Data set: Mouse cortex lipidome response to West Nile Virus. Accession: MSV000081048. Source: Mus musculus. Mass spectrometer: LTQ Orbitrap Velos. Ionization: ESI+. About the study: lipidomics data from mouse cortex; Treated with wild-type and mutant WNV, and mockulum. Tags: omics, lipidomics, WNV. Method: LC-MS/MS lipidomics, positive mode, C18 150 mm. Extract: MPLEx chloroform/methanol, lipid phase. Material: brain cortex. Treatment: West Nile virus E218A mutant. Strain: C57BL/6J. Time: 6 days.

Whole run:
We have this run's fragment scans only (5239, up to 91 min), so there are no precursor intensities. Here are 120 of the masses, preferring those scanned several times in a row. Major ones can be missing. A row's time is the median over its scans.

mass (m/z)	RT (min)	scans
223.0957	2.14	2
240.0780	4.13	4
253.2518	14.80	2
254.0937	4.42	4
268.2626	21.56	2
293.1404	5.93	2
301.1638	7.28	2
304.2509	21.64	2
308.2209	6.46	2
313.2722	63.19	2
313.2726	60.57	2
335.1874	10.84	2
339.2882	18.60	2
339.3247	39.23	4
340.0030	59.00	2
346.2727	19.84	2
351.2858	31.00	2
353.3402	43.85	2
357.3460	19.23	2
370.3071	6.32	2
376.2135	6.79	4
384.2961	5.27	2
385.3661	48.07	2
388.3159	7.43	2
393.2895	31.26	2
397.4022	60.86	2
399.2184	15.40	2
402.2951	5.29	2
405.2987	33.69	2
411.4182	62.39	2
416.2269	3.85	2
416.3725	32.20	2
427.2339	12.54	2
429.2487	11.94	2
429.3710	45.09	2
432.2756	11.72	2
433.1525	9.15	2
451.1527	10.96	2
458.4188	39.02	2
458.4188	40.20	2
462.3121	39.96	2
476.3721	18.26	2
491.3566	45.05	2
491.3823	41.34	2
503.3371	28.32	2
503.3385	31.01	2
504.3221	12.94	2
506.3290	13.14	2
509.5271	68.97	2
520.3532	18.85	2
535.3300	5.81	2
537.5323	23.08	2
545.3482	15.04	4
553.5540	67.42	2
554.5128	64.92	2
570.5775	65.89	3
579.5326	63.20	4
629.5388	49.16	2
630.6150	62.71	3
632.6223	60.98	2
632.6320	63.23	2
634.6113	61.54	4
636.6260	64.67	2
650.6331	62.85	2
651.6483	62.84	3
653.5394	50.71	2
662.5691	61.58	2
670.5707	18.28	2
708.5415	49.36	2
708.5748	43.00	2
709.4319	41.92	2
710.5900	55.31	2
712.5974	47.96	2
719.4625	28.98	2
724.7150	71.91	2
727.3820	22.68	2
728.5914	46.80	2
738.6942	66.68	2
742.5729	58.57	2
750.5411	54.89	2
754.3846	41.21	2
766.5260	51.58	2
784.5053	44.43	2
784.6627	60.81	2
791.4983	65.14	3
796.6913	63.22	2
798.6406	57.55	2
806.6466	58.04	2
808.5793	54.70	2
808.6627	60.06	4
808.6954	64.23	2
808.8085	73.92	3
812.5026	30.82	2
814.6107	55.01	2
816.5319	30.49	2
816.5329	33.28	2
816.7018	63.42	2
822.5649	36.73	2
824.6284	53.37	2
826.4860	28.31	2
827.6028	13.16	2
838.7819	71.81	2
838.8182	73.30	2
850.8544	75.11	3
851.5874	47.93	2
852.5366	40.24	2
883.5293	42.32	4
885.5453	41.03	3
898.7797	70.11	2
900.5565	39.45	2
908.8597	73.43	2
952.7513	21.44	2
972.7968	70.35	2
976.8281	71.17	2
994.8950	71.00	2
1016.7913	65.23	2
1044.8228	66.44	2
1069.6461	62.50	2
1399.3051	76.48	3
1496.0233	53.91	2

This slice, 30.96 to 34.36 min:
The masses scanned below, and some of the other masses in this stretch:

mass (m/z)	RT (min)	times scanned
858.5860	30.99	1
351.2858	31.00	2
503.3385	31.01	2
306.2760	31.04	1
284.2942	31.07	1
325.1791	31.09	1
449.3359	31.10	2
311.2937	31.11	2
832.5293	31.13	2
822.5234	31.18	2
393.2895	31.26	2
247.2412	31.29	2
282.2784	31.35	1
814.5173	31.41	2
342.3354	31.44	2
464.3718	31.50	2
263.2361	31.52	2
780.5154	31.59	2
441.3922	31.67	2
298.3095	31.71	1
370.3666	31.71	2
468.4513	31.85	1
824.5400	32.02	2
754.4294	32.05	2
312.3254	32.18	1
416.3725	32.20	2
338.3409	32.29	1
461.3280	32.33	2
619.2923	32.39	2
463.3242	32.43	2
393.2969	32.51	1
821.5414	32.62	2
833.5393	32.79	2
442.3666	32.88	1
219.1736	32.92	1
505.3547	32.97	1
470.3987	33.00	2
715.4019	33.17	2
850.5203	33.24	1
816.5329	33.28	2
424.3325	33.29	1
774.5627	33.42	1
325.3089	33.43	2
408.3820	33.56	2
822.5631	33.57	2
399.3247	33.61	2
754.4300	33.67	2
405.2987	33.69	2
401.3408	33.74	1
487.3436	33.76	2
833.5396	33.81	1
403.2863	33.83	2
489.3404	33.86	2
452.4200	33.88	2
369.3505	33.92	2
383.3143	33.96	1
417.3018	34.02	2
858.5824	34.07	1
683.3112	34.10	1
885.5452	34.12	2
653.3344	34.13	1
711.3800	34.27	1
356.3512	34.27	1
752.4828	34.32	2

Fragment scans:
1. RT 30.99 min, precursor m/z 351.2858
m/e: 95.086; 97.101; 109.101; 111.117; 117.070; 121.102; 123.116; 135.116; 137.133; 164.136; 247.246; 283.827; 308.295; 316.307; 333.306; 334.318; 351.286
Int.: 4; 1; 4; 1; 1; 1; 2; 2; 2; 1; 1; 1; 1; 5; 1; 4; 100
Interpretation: Best ion formula, uncertain: C20H40NaO3+.
Annotated peaks:
m/z 351.286 C20H40NaO3+ (precursor)
m/z 137.133 C10H17+
m/z 135.116 C10H15+
m/z 123.116 C9H15+
m/z 121.102 C9H13+
m/z 111.117 C8H15+
m/z 109.101 C8H13+
m/z 97.101 C7H13+
m/z 95.086 C7H11+
Possible structures for C20H40O3 [M+Na]+ (probability):
Glycol stearate, CCCCCCCCCCCCCCCCCC(=O)OCCO, p=0.35
not listed, p=0.65

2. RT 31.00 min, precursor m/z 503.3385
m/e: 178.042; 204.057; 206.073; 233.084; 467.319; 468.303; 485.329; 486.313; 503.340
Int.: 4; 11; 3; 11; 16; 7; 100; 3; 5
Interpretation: Tentative formulas, best first: C30H48ClN2O2+, score 0.35; C31H43N4O2+, score 0.10. Mass differences fit H2O to 485.329, 2 H2O to 467.319.

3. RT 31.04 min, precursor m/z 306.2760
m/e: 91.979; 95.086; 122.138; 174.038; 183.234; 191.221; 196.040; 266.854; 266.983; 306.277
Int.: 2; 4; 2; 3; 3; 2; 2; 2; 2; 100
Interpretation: Best ion formula, uncertain: C18H37NNaO+. This ion alone may not settle the call.

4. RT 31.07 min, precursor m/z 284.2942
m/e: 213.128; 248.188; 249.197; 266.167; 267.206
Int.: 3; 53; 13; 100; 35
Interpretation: Best ion formula, uncertain: C18H38NO+. Much of the strong signal is not assigned to this ion.

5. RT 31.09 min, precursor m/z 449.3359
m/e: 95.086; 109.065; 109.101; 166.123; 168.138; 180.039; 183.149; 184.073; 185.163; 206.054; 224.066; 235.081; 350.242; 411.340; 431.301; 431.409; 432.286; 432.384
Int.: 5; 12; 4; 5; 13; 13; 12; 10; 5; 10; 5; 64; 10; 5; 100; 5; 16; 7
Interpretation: Best ion formula, uncertain: C26H45N2O4+. This scan alone may not settle the call.

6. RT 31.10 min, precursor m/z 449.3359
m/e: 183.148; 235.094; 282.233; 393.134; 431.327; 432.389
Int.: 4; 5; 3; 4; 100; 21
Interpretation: Best ion formula, uncertain: C26H45N2O4+.
Annotated peaks:
m/z 431.327 C26H43N2O3+
m/z 183.148 C10H19N2O+

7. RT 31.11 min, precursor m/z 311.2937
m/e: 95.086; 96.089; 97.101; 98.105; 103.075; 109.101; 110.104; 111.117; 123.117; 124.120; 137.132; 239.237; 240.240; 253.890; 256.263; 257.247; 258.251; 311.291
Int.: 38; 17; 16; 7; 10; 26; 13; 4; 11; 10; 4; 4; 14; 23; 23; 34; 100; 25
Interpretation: Best ion formula, uncertain: C20H39O2+. This scan alone may not settle the call. Much of the strong signal is not assigned to this ion.

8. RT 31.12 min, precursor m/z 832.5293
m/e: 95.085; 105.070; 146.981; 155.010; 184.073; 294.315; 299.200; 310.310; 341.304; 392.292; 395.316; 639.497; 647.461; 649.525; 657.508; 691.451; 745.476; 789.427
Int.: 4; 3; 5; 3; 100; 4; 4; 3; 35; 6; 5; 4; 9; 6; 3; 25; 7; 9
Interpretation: Tentatively CCCCCCCCCCCCCCCCCC(=O)OCC(COP(=O)(O)OCCN)OC(=O)CCCC=CCC1C2CC(OO2)C1C=CC(CCCCC)OO or a related isomer (C43H78NO12P, [M+H]+).
Annotated peaks:
m/z 649.525 C36H73O9+
m/z 395.316 C24H43O4+
m/z 392.292 C20H43NO4P+
m/z 341.304 C21H41O3+
m/z 184.073 C5H15NO4P+
m/z 95.085 C7H11+
Possible structures for C43H78NO12P [M+H]+ (probability):
CCCCCCCCCCCCCCCCCC(=O)OCC(COP(=O)(O)OCCN)OC(=O)CCCC=CCC1C2CC(OO2)C1C=CC(CCCCC)OO, p=0.13
CCCCCCCCC=CCCCCCCCC(=O)OCC(COP(=O)(O)OCCN)OC(=O)CCCC=CCC1C(O)CC(O)OC1C=CC(O)CCCCC, p=0.04
not listed, p=0.83

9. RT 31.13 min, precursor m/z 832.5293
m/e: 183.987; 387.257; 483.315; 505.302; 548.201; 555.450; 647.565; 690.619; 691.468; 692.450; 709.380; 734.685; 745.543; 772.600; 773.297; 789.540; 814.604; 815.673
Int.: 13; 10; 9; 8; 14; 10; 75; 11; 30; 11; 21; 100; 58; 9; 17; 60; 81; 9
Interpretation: Best ion formula, uncertain: C43H79NO12P+. This scan alone may not settle the call.

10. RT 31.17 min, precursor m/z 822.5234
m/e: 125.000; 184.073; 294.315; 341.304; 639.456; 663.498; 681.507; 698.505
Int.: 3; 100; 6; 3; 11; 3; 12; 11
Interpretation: Best ion formula, uncertain: C45H77NO10P+. Class: Glycerophospholipids.
Annotated peaks:
m/z 698.505 C43H71O5P+•
m/z 294.315 C20H40N+
m/z 184.073 C5H15NO4P+

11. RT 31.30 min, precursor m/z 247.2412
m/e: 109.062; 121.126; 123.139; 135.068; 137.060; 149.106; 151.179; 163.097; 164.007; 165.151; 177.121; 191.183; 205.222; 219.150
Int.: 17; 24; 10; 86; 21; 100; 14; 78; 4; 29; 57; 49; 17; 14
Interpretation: Composition C18H31+; not identified further. This scan alone may not settle the call. Much of the strong signal is not assigned to this ion.

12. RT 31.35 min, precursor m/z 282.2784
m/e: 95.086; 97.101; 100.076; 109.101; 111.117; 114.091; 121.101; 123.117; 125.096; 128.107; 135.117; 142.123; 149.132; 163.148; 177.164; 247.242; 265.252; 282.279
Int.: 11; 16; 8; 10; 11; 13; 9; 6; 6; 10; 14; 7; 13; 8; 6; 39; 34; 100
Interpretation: Tentatively the lipid FA 18:1 amide (C18H35NO, [M+H]+).
Annotated peaks:
m/z 282.279 C18H36NO+ (precursor)
m/z 265.252 C18H33O+
m/z 247.242 C18H31+
m/z 149.132 C11H17+
m/z 142.123 C8H16NO+
m/z 135.117 C10H15+
m/z 128.107 C7H14NO+
m/z 125.096 C8H13O+
m/z 123.117 C9H15+
m/z 121.101 C9H13+
m/z 114.091 C6H12NO+
m/z 111.117 C8H15+
m/z 109.101 C8H13+
m/z 100.076 C5H10NO+
m/z 97.101 C7H13+
m/z 95.086 C7H11+

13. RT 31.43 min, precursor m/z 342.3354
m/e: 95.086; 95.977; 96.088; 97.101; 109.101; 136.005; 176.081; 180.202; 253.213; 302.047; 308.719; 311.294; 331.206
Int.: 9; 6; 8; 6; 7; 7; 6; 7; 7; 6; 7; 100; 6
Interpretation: Composition C21H44NO2+; not identified further. This scan alone may not settle the call.
Annotated peaks:
m/z 311.294 C20H39O2+
m/z 109.101 C8H13+
m/z 97.101 C7H13+
m/z 95.086 C7H11+

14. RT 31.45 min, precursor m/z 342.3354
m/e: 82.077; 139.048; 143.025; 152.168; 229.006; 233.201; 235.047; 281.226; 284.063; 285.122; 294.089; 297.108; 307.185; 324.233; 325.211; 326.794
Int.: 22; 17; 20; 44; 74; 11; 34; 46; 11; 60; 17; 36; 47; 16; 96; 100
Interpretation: Best ion formula, uncertain: C21H44NO2+. Much of the strong signal is not assigned to this ion.

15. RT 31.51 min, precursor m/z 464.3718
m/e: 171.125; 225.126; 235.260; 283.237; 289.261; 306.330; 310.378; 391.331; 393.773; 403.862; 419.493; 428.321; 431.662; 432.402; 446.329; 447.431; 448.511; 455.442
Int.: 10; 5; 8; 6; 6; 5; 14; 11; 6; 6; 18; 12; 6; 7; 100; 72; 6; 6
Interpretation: Best ion formula, uncertain: C28H50NO4+. This scan alone may not settle the call.

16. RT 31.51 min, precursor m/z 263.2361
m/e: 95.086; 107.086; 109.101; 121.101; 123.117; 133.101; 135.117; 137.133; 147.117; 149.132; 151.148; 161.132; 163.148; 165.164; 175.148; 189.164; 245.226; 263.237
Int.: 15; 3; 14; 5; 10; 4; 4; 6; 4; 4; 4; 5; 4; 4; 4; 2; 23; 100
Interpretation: Composition C18H31O+; not identified further. Class: Fatty Acyls.
Annotated peaks:
m/z 263.237 C18H31O+ (precursor)
m/z 245.226 C18H29+
m/z 189.164 C14H21+
m/z 175.148 C13H19+
m/z 165.164 C12H21+
m/z 163.148 C12H19+
m/z 161.132 C12H17+
m/z 151.148 C11H19+
m/z 149.132 C11H17+
m/z 147.117 C11H15+
m/z 137.133 C10H17+
m/z 135.117 C10H15+
m/z 133.101 C10H13+
m/z 123.117 C9H15+
m/z 121.101 C9H13+
m/z 109.101 C8H13+
m/z 107.086 C8H11+
m/z 95.086 C7H11+

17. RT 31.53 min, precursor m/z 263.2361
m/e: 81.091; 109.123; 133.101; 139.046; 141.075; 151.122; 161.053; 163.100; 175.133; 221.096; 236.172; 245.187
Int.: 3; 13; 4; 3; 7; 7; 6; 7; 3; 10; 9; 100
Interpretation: Composition C18H31O+; not identified further. This scan alone may not settle the call. Much of the strong signal is not assigned to this ion.

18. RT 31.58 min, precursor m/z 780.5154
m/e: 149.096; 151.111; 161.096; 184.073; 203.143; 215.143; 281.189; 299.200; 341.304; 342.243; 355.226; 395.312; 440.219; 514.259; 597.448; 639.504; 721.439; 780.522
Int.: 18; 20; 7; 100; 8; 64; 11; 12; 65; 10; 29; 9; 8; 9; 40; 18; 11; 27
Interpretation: Best ion formula, uncertain: C43H75NO9P+.
Annotated peaks:
m/z 780.522 C43H75NO9P+ (precursor)
m/z 597.448 C31H66O8P+
m/z 440.219 C22H35NO6P+
m/z 355.226 C23H31O3+
m/z 342.243 C22H32NO2+
m/z 341.304 C21H41O3+
m/z 299.200 C20H27O2+
m/z 281.189 C20H25O+
m/z 215.143 C15H19O+
m/z 203.143 C14H19O+
m/z 184.073 C5H15NO4P+
m/z 161.096 C11H13O+
m/z 151.111 C10H15O+
m/z 149.096 C10H13O+

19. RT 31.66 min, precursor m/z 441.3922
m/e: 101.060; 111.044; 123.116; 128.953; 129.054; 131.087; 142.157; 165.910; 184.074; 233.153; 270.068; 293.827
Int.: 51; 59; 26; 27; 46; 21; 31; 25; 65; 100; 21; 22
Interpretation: Low-mass fragments fit 123.116 C9H15+, 111.044 C6H7O2+, 101.060 C5H9O2+.

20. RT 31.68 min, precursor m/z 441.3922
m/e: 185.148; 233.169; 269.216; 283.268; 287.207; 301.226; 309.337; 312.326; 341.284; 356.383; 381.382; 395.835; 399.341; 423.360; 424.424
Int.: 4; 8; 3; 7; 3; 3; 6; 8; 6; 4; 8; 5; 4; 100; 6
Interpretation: Best ion formula, uncertain: C27H53O4+. This scan alone may not settle the call. Much of the strong signal is not assigned to this ion.

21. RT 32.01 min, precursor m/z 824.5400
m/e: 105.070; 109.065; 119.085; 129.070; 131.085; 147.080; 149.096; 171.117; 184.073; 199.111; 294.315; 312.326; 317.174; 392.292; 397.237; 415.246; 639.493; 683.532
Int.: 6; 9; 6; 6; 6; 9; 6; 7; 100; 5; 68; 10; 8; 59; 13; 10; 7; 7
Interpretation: Composition C45H79NO10P+; not identified further. Class: Glycerophospholipids.
Annotated peaks:
m/z 397.237 C25H33O4+
m/z 392.292 C20H43NO4P+
m/z 317.174 C19H25O4+
m/z 312.326 C20H42NO+
m/z 294.315 C20H40N+
m/z 199.111 C14H15O+
m/z 184.073 C5H15NO4P+
m/z 171.117 C13H15+
m/z 149.096 C10H13O+
m/z 147.080 C10H11O+
m/z 131.085 C10H11+
m/z 129.070 C10H9+
m/z 119.085 C9H11+
m/z 109.065 C7H9O+
m/z 105.070 C8H9+

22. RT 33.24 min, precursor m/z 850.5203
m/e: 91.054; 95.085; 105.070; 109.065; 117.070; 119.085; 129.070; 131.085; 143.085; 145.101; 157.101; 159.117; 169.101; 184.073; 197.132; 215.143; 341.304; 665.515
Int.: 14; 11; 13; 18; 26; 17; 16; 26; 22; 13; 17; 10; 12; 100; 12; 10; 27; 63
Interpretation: Lipid PS 40:7;O (C46H76NO11P, [M+H]+); chains and positions are not fixed.
Annotated peaks:
m/z 665.515 C43H69O5+
m/z 341.304 C21H41O3+
m/z 215.143 C15H19O+
m/z 197.132 C15H17+
m/z 184.073 C5H15NO4P+
m/z 169.101 C13H13+
m/z 159.117 C12H15+
m/z 157.101 C12H13+
m/z 145.101 C11H13+
m/z 143.085 C11H11+
m/z 131.085 C10H11+
m/z 129.070 C10H9+
m/z 119.085 C9H11+
m/z 117.070 C9H9+
m/z 109.065 C7H9O+
m/z 105.070 C8H9+
m/z 95.085 C7H11+
m/z 91.054 C7H7+

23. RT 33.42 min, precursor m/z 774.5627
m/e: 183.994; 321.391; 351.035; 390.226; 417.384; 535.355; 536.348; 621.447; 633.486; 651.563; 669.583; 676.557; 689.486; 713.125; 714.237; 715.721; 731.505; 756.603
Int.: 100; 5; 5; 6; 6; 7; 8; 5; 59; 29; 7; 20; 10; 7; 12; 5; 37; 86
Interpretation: Tentatively the lipid PS 36:0 (C42H82NO10P, [M+H-H2O]+).

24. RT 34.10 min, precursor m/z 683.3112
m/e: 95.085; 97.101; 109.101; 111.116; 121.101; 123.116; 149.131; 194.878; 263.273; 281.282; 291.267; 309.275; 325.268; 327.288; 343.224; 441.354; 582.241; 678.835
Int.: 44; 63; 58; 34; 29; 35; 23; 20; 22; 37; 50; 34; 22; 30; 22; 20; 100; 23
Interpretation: Low-mass fragments fit 121.101 C9H13+, 111.116 C8H15+, 109.101 C8H13+, 97.101 C7H13+, 95.085 C7H11+.

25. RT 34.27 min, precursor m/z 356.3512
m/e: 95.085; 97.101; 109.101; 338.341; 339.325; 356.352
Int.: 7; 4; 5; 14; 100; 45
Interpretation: [M+H]+ of C22H45NO2. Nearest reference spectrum Arachidoyl Ethanolamide, CCCCCCCCCCCCCCCCCCCC(=O)NCCO; the fit is partial, so an isomer is as likely. The spectrum does not place double bonds or branches.
Annotated peaks:
m/z 356.352 C22H46NO2+ (precursor)
m/z 339.325 C22H43O2+
m/z 338.341 C22H44NO+
m/z 109.101 C8H13+
m/z 97.101 C7H13+
m/z 95.085 C7H11+

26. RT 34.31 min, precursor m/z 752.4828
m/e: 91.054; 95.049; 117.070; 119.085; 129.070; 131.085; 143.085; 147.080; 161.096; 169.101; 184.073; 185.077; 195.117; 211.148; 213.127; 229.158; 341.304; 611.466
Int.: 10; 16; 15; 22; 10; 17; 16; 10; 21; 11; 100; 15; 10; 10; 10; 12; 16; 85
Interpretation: Composition C41H71NO9P+; not identified further.
Annotated peaks:
m/z 611.466 C39H63O5+
m/z 341.304 C21H41O3+
m/z 229.158 C16H21O+
m/z 213.127 C15H17O+
m/z 211.148 C16H19+
m/z 195.117 C15H15+
m/z 184.073 C5H15NO4P+
m/z 169.101 C13H13+
m/z 161.096 C11H13O+
m/z 147.080 C10H11O+
m/z 143.085 C11H11+
m/z 131.085 C10H11+
m/z 129.070 C10H9+
m/z 119.085 C9H11+
m/z 117.070 C9H9+
m/z 95.049 C6H7O+
m/z 91.054 C7H7+

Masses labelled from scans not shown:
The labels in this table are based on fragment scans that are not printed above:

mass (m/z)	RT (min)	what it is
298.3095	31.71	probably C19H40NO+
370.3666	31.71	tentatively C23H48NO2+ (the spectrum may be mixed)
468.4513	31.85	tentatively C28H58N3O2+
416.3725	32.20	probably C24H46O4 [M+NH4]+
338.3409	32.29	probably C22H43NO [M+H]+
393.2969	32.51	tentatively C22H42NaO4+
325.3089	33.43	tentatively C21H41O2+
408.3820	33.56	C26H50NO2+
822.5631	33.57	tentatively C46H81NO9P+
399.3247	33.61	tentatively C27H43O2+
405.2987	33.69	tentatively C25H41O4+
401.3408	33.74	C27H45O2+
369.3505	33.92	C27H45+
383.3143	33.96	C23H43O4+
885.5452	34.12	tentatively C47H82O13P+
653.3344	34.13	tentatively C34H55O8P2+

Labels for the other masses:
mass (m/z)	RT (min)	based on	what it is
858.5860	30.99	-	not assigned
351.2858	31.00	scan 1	tentatively C20H40NaO3+
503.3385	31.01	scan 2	not assigned
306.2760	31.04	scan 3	tentatively C18H37NNaO+
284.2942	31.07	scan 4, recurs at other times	tentatively C18H38NO+ (the spectrum may be mixed) (perhaps background, or a peak's tail)
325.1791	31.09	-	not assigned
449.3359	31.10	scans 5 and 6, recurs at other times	tentatively C26H45N2O4+ (perhaps background, or a peak's tail)
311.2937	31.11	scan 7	tentatively C20H39O2+ (the spectrum may be mixed)
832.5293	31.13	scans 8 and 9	tentatively CCCCCCCCCCCCCCCCCC(=O)OCC(COP(=O)(O)OCCN)OC(=O)CCCC=CCC1C2CC(OO2)C1C=CC(CCCCC)OO or an isomer, C43H78NO12P [M+H]+
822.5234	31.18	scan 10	tentatively C45H77NO10P+
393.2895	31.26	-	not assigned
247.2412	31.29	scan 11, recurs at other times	probably C18H31+ (the spectrum may be mixed) (perhaps background, or a peak's tail)
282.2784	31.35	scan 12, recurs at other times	tentatively FA 18:1 amide, C18H35NO [M+H]+, usually a lab contaminant (perhaps background, or a peak's tail)
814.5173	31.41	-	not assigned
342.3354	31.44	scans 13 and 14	probably C21H44NO2+
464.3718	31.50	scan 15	tentatively C28H50NO4+
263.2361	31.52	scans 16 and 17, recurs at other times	C18H31O+ (perhaps background, or a peak's tail)
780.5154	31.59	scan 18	tentatively C43H75NO9P+
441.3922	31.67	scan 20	tentatively C27H53O4+ (the spectrum may be mixed)
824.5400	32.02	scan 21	C45H79NO10P+
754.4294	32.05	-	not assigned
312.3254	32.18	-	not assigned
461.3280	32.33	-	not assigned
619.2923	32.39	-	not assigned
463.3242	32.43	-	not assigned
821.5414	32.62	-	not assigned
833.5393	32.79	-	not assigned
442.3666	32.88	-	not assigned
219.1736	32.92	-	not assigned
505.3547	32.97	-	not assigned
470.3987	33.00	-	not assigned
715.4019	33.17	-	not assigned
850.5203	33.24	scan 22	PS 40:7;O, C46H76NO11P [M+H]+
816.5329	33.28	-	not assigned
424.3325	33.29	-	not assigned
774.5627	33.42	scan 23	tentatively PS 36:0, C42H82NO10P [M+H-H2O]+
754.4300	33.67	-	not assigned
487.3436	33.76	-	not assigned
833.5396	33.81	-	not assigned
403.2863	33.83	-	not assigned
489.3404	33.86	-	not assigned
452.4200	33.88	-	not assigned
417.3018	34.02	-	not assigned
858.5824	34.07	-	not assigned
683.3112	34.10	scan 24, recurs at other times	not assigned (perhaps background, or a peak's tail)
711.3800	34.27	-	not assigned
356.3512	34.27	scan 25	tentatively Arachidoyl Ethanolamide or an isomer, C22H45NO2 [M+H]+
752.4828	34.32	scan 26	C41H71NO9P+